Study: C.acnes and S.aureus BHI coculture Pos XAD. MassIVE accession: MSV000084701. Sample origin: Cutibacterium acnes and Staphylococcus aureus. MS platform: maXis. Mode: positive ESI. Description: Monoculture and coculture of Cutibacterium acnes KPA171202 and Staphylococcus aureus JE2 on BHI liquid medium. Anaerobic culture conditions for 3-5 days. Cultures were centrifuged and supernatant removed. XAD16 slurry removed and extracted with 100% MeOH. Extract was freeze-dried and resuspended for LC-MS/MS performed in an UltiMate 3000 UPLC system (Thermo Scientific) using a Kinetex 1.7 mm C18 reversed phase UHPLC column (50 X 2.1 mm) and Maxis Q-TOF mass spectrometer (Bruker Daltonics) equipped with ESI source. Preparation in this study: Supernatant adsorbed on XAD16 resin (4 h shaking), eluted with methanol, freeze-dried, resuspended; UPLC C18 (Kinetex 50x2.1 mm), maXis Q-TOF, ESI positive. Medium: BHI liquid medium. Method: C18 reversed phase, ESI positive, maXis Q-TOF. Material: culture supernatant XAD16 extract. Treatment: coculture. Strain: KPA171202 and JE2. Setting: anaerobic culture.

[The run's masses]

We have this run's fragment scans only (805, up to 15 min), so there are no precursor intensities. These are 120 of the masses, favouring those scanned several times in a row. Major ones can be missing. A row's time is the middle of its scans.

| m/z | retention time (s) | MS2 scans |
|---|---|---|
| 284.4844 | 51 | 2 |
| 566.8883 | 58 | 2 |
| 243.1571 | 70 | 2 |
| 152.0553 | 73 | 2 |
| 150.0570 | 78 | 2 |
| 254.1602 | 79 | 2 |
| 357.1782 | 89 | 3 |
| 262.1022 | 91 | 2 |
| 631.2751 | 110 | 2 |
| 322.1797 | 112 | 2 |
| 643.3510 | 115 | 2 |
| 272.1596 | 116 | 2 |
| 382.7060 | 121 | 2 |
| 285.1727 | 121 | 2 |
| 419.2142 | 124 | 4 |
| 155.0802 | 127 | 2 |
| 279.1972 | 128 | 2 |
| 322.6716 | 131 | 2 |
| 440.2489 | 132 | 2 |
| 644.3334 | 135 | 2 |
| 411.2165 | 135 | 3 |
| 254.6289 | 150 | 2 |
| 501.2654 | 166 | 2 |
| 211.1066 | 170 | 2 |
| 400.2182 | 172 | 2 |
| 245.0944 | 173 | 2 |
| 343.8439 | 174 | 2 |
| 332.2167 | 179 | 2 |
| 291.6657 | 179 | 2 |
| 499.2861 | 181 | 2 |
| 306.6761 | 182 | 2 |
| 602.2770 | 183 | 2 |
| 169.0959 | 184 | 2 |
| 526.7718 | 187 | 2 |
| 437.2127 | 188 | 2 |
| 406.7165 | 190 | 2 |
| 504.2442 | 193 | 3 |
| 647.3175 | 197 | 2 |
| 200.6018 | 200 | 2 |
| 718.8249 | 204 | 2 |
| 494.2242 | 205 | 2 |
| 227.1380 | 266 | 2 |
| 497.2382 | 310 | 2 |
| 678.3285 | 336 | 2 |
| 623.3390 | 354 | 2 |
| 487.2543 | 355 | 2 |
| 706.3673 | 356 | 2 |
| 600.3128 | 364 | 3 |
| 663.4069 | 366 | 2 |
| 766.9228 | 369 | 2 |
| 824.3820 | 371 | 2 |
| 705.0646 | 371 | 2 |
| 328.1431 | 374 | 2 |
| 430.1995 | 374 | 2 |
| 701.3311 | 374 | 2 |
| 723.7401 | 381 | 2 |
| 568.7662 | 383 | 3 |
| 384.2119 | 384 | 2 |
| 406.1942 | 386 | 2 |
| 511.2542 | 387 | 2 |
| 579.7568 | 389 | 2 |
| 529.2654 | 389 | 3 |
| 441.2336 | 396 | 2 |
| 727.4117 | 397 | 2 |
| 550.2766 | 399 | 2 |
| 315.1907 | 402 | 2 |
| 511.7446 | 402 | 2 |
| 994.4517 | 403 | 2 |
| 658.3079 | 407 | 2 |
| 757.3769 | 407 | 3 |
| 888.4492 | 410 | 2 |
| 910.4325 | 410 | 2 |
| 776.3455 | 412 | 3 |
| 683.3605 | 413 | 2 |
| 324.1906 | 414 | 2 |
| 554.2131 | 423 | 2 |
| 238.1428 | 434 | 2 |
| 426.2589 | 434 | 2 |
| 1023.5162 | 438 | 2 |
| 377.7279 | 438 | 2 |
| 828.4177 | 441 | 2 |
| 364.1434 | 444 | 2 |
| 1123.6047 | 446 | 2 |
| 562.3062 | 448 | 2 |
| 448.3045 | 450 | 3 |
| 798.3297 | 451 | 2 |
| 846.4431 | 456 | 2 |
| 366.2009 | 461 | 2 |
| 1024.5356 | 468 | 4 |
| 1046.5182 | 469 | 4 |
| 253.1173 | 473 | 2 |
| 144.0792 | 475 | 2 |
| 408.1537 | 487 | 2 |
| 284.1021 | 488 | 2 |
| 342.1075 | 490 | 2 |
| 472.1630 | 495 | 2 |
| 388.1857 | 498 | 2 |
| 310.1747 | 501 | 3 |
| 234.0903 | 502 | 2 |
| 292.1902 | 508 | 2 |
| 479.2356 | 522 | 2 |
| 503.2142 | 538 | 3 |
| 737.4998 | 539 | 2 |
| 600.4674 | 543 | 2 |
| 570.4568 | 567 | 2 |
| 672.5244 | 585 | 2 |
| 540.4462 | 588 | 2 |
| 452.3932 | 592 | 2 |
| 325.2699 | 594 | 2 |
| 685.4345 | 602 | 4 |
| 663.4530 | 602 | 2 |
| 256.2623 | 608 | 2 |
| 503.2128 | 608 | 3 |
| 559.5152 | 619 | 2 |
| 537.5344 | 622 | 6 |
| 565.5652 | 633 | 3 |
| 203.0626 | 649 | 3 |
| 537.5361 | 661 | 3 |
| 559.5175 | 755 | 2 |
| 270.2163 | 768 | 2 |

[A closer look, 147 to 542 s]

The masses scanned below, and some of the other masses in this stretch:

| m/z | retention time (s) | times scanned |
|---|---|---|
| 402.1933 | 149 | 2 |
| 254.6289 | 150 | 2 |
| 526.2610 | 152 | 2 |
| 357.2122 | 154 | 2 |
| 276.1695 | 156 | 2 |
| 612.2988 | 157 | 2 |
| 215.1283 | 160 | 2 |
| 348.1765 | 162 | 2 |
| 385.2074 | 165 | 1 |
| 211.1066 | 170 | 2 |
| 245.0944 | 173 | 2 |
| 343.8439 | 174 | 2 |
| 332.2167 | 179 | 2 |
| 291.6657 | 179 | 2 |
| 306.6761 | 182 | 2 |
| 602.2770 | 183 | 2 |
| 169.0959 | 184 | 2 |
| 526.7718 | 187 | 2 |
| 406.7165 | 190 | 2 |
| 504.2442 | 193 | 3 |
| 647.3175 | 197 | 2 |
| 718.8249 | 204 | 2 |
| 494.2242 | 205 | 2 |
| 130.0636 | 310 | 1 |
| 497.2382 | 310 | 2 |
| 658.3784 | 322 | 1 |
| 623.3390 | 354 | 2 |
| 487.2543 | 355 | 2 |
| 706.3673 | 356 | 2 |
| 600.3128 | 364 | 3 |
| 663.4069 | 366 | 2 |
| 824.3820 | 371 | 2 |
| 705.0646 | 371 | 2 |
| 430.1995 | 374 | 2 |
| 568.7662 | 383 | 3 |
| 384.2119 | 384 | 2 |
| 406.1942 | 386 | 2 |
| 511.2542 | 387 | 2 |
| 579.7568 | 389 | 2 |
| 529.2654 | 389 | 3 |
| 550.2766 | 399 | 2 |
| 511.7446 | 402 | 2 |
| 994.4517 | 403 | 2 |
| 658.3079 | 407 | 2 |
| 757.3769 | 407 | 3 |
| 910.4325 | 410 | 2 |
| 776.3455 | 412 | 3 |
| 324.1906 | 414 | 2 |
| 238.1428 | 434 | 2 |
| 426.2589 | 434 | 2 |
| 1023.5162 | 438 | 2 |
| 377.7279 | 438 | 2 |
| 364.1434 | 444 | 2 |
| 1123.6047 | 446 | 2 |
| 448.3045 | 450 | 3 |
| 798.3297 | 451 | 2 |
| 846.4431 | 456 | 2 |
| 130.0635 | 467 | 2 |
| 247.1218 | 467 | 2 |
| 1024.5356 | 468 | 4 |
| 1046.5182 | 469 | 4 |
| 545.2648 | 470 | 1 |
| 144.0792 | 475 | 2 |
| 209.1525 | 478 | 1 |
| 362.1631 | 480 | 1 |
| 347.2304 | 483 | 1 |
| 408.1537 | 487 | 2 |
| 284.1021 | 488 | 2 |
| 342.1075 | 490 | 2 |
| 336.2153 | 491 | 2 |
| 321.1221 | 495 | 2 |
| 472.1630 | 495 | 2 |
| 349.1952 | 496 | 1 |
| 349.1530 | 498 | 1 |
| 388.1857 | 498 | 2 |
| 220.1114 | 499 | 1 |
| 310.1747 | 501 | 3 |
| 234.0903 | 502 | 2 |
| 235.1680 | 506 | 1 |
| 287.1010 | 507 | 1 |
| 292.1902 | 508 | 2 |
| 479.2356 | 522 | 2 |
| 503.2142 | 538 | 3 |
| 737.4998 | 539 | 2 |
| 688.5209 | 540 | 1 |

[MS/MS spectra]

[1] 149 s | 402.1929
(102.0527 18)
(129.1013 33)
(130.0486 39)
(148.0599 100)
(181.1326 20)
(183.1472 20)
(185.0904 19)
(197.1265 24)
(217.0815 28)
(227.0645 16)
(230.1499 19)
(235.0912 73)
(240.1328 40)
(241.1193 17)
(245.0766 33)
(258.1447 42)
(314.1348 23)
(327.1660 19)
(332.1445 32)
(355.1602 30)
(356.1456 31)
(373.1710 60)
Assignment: By mass alone: 130.0486 C5H8NO3+, 129.1013 C6H13N2O+.

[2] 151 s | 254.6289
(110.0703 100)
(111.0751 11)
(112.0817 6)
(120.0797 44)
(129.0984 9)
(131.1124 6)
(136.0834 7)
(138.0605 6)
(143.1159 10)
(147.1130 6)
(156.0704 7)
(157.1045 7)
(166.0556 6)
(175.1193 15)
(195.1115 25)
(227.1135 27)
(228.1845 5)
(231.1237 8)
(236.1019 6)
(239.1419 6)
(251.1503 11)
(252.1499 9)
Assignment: No annotation.

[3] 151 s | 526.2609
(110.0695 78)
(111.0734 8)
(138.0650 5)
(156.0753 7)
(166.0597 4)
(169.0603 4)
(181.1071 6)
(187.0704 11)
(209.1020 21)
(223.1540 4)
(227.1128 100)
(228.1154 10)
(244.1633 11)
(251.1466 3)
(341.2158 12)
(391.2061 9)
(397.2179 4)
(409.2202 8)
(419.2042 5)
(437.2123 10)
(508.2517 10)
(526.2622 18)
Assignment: [M+H]+ of C22H35N7O8; a weak lead is CC(C)CC(NC(=O)CNC(=O)C(N)CCC(=O)O)C(=O)NC(Cc1cnc[nH]1)C(=O)NC(C)C(=O)O or something close to it. Likely class: Polypeptides.
Ranked candidates for C22H35N7O8 [M+H]+:
- CC(C)CC(NC(=O)CNC(=O)C(N)CCC(=O)O)C(=O)NC(Cc1cnc[nH]1)C(=O)NC(C)C(=O)O, p=0.24
- CCC(C)C(NC(=O)CNC(=O)C(N)CCC(=O)O)C(=O)NC(Cc1cnc[nH]1)C(=O)NC(C)C(=O)O (in silico), p=0.03
- something else, p=0.73
Assigned peaks:
- 526.2622: precursor
- 244.1633: C11H22N3O3+
- 227.1128: C9H15N4O3+
- 209.1020: C9H13N4O2+
- 181.1071: C8H13N4O+
- 169.0603: C7H9N2O3+
- 156.0753: C6H10N3O2+
- 138.0650: C6H8N3O+
- 110.0695: C5H8N3+

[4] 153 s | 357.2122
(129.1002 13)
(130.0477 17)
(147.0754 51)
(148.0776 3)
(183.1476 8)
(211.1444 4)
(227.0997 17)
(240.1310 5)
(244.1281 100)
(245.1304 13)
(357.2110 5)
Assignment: [M+H]+ of C16H28N4O5; a weak lead is Ile-Pro-Gln, CCC(C)C(N)C(=O)N1CCCC1C(=O)NC(CCC(N)=O)C(=O)O or something close to it.
Ranked candidates for C16H28N4O5 [M+H]+:
- Ile-Pro-Gln, CCC(C)C(N)C(=O)N1CCCC1C(=O)NC(CCC(N)=O)C(=O)O, p=0.38
- Leu-Pro-Gln, CC(C)CC(N)C(=O)N1CCCC1C(=O)NC(CCC(N)=O)C(=O)O, p=0.20
- something else, p=0.42
Assigned peaks:
- 357.2110: precursor
- 244.1281: C10H18N3O4+
- 240.1310: C11H18N3O3+
- 227.0997: C10H15N2O4+
- 183.1476: C10H19N2O+
- 147.0754: C5H11N2O3+
- 129.1002: C6H13N2O+

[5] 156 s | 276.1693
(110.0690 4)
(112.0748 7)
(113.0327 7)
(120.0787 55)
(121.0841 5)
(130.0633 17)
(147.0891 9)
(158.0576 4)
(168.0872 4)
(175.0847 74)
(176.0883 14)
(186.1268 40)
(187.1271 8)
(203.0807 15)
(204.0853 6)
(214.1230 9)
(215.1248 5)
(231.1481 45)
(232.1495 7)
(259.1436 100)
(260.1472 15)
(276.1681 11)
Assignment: By mass alone: 130.0633 C9H8N+, 113.0327 C4H5N2O2+, 112.0748 C6H10NO+.

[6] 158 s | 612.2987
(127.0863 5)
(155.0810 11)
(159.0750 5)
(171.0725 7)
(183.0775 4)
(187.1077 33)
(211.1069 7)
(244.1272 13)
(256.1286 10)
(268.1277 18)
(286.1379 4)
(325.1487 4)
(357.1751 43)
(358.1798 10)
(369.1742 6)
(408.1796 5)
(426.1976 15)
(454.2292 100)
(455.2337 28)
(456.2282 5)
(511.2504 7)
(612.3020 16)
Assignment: Best ion formula, uncertain: C26H42N7O10+.
Assigned peaks:
- 426.1976: C23H28N3O5+
- 408.1796: C13H26N7O8+
- 325.1487: C14H21N4O5+
- 256.1286: C12H14N7+
- 211.1069: C10H15N2O3+
- 159.0750: C6H11N2O3+
- 155.0810: C7H11N2O2+
- 127.0863: C6H11N2O+

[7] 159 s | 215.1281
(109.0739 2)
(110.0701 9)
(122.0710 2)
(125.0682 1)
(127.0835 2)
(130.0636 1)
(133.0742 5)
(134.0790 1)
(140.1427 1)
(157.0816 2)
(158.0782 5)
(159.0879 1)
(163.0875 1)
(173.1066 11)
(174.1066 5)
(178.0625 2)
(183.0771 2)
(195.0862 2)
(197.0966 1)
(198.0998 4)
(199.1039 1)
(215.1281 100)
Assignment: Ion C12H15N4+, likely [M+H]+ of C12H14N4; structure open.
Assigned peaks:
- 215.1281: precursor
- 198.0998: C12H12N3+
- 183.0771: C11H9N3+•
- 173.1066: C11H13N2+
- 133.0742: C8H9N2+
- 130.0636: C9H8N+
- 122.0710: C6H8N3+
- 110.0701: C5H8N3+

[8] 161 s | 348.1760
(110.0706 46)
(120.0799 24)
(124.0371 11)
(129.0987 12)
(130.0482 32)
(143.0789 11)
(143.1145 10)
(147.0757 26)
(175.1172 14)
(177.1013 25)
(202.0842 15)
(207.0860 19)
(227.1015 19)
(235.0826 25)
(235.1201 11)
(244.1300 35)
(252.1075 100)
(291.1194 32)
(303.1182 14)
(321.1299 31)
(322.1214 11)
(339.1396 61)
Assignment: By mass alone: 130.0482 C5H8NO3+, 120.0799 C8H10N+.

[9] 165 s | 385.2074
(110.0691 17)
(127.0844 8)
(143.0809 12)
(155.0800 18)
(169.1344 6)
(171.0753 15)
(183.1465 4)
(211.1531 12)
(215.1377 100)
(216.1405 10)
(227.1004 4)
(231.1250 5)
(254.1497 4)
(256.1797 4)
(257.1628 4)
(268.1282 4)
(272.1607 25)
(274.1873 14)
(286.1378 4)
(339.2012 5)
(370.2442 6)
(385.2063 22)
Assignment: Best ion formula, uncertain: C17H29N4O6+.
Assigned peaks:
- 385.2063: precursor
- 339.2012: C16H27N4O4+
- 286.1378: C12H20N3O5+
- 227.1004: C10H15N2O4+
- 215.1377: C10H19N2O3+
- 211.1531: C10H19N4O+
- 171.0753: C7H11N2O3+
- 155.0800: C7H11N2O2+
- 143.0809: C6H11N2O2+

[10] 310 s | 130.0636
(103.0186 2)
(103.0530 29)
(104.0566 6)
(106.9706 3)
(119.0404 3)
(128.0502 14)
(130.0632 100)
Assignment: Precursor loses HCN to 103.0530. By mass alone: 103.0530 C8H7+.

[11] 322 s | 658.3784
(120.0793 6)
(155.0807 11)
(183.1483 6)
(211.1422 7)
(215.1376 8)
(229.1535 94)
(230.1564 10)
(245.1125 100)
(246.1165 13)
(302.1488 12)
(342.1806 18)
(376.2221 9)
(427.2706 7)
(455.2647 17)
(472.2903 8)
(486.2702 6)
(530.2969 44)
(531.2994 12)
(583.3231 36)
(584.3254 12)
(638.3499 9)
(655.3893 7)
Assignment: By mass alone: 120.0793 C8H10N+.

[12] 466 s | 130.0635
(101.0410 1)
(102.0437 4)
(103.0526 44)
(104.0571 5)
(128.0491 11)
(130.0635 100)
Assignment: Precursor loses HCN to 103.0526. By mass alone: 128.0491 C9H6N+, 103.0526 C8H7+.

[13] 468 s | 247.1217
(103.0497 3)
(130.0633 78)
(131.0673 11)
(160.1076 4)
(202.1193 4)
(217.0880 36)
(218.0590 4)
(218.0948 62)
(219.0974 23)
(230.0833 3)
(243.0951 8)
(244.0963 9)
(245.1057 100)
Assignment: Best ion formula, uncertain: C17H15N2+.
Assigned peaks:
- 218.0948: C16H12N+
- 217.0880: C16H11N+•
- 130.0633: C9H8N+

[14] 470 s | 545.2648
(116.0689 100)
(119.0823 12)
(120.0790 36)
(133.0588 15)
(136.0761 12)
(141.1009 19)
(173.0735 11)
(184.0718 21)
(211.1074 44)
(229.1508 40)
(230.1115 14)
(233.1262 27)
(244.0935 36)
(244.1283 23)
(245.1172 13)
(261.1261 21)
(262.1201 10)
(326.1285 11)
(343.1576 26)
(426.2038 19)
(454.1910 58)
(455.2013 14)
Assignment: By mass alone: 120.0790 C8H10N+, 116.0689 C5H10NO2+.

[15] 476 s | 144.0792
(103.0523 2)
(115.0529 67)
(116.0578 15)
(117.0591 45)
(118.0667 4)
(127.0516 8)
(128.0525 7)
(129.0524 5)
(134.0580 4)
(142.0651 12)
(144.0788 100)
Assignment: Precursor loses NH3 to 127.0516. By mass alone: 115.0529 C9H7+.

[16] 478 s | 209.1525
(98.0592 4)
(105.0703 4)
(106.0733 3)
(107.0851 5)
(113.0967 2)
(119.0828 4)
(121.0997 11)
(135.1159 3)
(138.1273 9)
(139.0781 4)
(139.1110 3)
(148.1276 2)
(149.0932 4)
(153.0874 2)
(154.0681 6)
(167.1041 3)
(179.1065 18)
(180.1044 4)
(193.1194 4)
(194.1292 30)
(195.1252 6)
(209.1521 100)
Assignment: The ion is C13H21O2+. A better scan would help confirm this.

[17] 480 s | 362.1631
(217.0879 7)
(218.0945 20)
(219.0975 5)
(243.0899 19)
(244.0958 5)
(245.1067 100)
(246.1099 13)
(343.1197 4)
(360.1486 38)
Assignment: Best ion formula, uncertain: C25H20N3+.

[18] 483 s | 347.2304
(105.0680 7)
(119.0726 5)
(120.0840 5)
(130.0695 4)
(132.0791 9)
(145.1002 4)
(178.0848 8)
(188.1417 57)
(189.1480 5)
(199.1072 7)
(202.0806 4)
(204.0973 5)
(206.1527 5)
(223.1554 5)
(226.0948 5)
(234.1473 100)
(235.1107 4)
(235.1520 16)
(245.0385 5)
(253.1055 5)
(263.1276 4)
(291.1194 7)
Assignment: Ion C20H31N2O3+, likely [M+H]+ of C20H30N2O3; structure open. Likely class: Carboxylic acids and derivatives. A better scan would help confirm this.
Assigned peaks:
- 234.1473: C14H20NO2+
- 206.1527: C13H20NO+
- 199.1072: C9H15N2O3+
- 188.1417: C13H18N+
- 178.0848: C10H12NO2+
- 145.1002: C11H13+
- 132.0791: C9H10N+

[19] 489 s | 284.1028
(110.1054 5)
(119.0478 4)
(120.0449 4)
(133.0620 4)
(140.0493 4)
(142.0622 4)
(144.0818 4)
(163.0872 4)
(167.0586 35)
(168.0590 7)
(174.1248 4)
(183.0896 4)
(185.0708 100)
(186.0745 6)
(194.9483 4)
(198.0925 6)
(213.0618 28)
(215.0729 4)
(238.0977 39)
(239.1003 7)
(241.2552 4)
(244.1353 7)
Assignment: Best ion formula, uncertain: C15H14N3O3+. A better scan would help confirm this.

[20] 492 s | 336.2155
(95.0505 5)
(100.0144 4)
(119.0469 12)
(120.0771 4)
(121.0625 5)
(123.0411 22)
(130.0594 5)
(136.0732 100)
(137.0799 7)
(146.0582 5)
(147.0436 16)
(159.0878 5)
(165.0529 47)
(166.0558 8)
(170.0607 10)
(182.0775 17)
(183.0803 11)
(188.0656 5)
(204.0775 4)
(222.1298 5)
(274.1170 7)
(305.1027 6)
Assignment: The ion is C19H30NO4+. A better scan would help confirm this.

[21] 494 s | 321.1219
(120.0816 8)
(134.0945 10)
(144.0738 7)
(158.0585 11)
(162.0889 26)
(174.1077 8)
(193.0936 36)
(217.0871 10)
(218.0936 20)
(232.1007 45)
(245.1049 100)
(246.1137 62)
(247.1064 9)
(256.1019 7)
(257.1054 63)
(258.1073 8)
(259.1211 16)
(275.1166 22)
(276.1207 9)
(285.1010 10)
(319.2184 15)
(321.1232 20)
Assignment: Ion C19H17N2O3+, likely [M+H]+ of C19H16N2O3; structure open. A better scan would help confirm this.
Ranked candidates for C19H16N2O3 [M+H]+:
- O=C(O)C(O)Cc1c(-c2c[nH]c3ccccc23)[nH]c2ccccc12 (in silico), p=0.14
- O=C(O)C(O)C(c1c[nH]c2ccccc12)c1c[nH]c2ccccc12 (in silico), p=0.04
- something else, p=0.82
Assigned peaks:
- 321.1232: precursor
- 285.1010: C19H13N2O+
- 275.1166: C18H15N2O+
- 259.1211: C18H15N2+
- 257.1054: C18H13N2+
- 246.1137: C17H14N2+•
- 245.1049: C17H13N2+
- 218.0936: C16H12N+
- 158.0585: C10H8NO+
- 134.0945: C9H12N+

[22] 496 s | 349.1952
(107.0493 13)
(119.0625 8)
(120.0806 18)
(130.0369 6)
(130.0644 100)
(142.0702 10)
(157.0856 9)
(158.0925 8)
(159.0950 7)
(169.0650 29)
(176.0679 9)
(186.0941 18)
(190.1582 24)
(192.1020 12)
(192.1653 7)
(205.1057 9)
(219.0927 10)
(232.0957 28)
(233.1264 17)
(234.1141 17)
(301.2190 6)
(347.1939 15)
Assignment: By mass alone: 130.0644 C9H8N+, 120.0806 C8H10N+.

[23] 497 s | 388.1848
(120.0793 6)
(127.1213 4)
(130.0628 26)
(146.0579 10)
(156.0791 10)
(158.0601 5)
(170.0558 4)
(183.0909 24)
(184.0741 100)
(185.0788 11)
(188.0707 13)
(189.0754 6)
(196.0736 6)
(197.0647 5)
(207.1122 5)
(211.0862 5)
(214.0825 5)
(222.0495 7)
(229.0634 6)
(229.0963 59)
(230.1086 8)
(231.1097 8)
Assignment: By mass alone: 156.0791 C11H10N+, 120.0793 C8H10N+. Ranked ion formulas (unconfirmed): C16H32NNaO6P+, score 0.12.

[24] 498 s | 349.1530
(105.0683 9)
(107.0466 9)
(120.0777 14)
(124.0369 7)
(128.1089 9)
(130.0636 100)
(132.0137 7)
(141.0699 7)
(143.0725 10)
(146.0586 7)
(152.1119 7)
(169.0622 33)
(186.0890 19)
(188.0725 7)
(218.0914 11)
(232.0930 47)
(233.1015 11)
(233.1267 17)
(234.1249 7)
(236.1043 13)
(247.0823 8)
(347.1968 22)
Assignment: Best ion formula, uncertain: C21H21N2O3+.
Assigned peaks:
- 236.1043: C16H14NO+
- 234.1249: C17H16N+
- 233.1267: C13H17N2O2+
- 233.1015: C13H15NO3+•
- 218.0914: C13H14O3+•
- 186.0890: C12H12NO+
- 146.0586: C9H8NO+
- 130.0636: C9H8N+
- 105.0683: C8H9+

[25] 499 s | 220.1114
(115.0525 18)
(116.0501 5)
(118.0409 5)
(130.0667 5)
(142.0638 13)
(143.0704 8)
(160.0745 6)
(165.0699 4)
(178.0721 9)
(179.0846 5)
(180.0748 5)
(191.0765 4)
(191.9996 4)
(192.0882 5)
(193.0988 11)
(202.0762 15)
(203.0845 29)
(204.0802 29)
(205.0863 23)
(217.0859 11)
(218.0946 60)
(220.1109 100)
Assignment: Ion C16H14N+, likely [M+H]+ of C16H13N; structure open. A better scan would help confirm this.
Assigned peaks:
- 220.1109: precursor
- 205.0863: C15H11N+•
- 204.0802: C15H10N+
- 203.0845: C16H11+
- 202.0762: C16H10+•
- 193.0988: C15H13+
- 179.0846: C14H11+
- 142.0638: C10H8N+
- 115.0525: C9H7+

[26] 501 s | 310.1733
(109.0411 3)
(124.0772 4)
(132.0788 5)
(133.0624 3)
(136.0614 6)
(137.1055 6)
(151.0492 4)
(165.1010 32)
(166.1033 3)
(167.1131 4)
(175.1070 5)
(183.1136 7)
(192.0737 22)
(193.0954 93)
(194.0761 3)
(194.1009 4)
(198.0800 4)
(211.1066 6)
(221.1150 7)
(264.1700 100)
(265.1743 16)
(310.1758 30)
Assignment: Ion C15H24N3O4+, likely [M+H]+ of C15H23N3O4; structure open.

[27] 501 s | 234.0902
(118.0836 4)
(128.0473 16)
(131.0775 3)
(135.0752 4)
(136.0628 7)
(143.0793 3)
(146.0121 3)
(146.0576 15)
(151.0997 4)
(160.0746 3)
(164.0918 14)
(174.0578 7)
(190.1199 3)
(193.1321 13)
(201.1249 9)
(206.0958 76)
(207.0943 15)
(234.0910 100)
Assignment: Ranked ion formulas (unconfirmed): C16H12NO+, score 0.08.

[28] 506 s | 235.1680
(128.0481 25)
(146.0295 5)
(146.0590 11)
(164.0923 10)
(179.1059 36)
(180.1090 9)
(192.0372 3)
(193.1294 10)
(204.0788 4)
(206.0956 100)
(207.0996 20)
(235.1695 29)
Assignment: Best ion formula, uncertain: C15H23O2+.

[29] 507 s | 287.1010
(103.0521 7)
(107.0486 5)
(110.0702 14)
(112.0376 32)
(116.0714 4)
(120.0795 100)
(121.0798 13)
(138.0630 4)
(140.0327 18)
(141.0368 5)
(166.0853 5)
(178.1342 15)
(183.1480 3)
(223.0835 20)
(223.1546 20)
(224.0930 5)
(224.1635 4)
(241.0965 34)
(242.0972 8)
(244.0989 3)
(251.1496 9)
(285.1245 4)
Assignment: Precursor loses CH2O2 + H2O to 223.0835. By mass alone: 140.0327 C6H6NO3+, 120.0795 C8H10N+, 112.0376 C5H6NO2+, 110.0702 C5H8N3+, 107.0486 C7H7O+.

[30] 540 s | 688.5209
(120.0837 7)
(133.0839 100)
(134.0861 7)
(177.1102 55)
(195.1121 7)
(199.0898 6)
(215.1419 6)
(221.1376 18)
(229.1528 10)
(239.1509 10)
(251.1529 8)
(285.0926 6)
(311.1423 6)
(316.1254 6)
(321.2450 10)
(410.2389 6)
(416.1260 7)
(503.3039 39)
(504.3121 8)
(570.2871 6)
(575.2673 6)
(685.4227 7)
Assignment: Best ion formula, uncertain: C34H74NO12+. A better scan would help confirm this.
Ranked candidates for C34H70O12 [M+NH4]+:
- CCCCCCCCCCCCOCCOCCOCCOCCOCCOCCOCCOCCOCCOCCOCCO, p=0.09
- CCCCCCCCCOCCOCCOCCOCCOCCOCCOCCOCCOCCOCCOCCOCCC, p=0.06
- something else, p=0.85
Assigned peaks:
- 503.3039: C22H47O12+
- 221.1376: C10H21O5+
- 215.1419: C15H19O+
- 177.1102: C8H17O4+
- 133.0839: C6H13O3+

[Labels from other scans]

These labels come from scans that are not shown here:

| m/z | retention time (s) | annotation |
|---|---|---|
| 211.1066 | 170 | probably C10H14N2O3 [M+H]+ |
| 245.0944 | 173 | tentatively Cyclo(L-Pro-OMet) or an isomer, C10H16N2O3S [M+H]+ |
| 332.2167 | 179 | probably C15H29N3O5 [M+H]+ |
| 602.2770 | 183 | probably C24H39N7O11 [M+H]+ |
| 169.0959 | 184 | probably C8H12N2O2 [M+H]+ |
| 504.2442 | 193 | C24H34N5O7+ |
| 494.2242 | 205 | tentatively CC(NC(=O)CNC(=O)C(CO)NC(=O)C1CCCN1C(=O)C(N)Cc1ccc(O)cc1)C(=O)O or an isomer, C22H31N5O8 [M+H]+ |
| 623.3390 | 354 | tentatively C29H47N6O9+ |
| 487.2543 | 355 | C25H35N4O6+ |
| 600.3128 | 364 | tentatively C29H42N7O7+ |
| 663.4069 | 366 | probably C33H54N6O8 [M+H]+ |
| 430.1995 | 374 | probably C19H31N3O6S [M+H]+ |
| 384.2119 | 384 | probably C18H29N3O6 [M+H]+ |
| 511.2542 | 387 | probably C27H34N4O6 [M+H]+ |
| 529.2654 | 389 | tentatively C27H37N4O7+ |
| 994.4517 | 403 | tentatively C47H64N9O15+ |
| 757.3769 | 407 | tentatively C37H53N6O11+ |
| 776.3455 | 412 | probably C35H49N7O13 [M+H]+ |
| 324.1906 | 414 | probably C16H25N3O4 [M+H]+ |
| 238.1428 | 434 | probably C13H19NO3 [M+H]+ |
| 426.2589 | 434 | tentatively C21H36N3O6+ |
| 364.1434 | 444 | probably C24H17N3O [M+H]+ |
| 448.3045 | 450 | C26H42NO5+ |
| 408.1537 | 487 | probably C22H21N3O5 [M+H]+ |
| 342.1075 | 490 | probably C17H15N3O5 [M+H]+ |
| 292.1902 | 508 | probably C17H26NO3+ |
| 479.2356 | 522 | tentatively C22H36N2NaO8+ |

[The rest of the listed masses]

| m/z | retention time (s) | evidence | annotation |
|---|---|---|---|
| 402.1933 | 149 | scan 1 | unknown |
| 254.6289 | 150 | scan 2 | unknown |
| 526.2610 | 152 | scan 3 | tentatively CC(C)CC(NC(=O)CNC(=O)C(N)CCC(=O)O)C(=O)NC(Cc1cnc[nH]1)C(=O)NC(C)C(=O)O or an isomer, C22H35N7O8 [M+H]+ |
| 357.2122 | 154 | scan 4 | tentatively Ile-Pro-Gln or an isomer, C16H28N4O5 [M+H]+ |
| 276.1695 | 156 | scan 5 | unknown |
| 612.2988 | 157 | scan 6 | tentatively C26H42N7O10+ |
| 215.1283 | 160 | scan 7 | probably C12H14N4 [M+H]+ |
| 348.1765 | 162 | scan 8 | unknown |
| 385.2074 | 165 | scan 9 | tentatively C17H29N4O6+ |
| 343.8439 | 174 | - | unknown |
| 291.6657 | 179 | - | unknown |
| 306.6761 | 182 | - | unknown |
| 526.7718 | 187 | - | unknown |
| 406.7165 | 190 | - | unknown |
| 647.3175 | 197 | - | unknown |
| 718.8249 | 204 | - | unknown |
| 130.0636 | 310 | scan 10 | unknown |
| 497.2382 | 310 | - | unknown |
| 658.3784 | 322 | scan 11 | unknown |
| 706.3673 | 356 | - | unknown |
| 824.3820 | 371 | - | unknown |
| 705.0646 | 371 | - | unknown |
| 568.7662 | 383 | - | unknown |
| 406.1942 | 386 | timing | probably [M+Na]+ of the molecule that gives 384.2119 (C18H29N3O6) |
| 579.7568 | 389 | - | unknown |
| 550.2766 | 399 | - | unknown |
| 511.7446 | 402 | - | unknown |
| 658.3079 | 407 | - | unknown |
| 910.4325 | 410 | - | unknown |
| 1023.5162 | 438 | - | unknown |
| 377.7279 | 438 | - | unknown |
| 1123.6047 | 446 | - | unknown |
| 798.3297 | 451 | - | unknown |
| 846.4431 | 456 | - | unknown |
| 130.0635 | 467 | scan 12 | unknown |
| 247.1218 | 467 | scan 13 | tentatively C17H15N2+ |
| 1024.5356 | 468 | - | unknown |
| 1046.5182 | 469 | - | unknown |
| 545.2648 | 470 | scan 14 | unknown |
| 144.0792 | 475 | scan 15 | unknown |
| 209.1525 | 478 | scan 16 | probably C13H21O2+ |
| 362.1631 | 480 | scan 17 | tentatively C25H20N3+ |
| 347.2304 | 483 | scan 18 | probably C20H30N2O3 [M+H]+ |
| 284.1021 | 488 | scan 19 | tentatively C15H14N3O3+ |
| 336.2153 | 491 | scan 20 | probably C19H30NO4+ |
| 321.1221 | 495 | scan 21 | probably C19H16N2O3 [M+H]+ |
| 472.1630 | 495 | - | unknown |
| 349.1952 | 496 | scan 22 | unknown |
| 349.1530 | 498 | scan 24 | tentatively C21H21N2O3+ |
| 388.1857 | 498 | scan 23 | unknown |
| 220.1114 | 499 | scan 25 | probably C16H13N [M+H]+ |
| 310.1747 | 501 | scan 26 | probably C15H23N3O4 [M+H]+ |
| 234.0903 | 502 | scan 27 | unknown |
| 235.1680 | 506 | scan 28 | tentatively C15H23O2+ |
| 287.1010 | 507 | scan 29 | unknown |
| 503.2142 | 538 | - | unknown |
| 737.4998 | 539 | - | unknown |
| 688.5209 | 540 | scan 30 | tentatively C34H74NO12+, in a PEG-type series, so probably a contaminant |

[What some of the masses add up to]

- At 384 s, 2 masses probably come from one molecule, C18H29N3O6: 384.2119 [M+H]+ and 406.1942 [M+Na]+.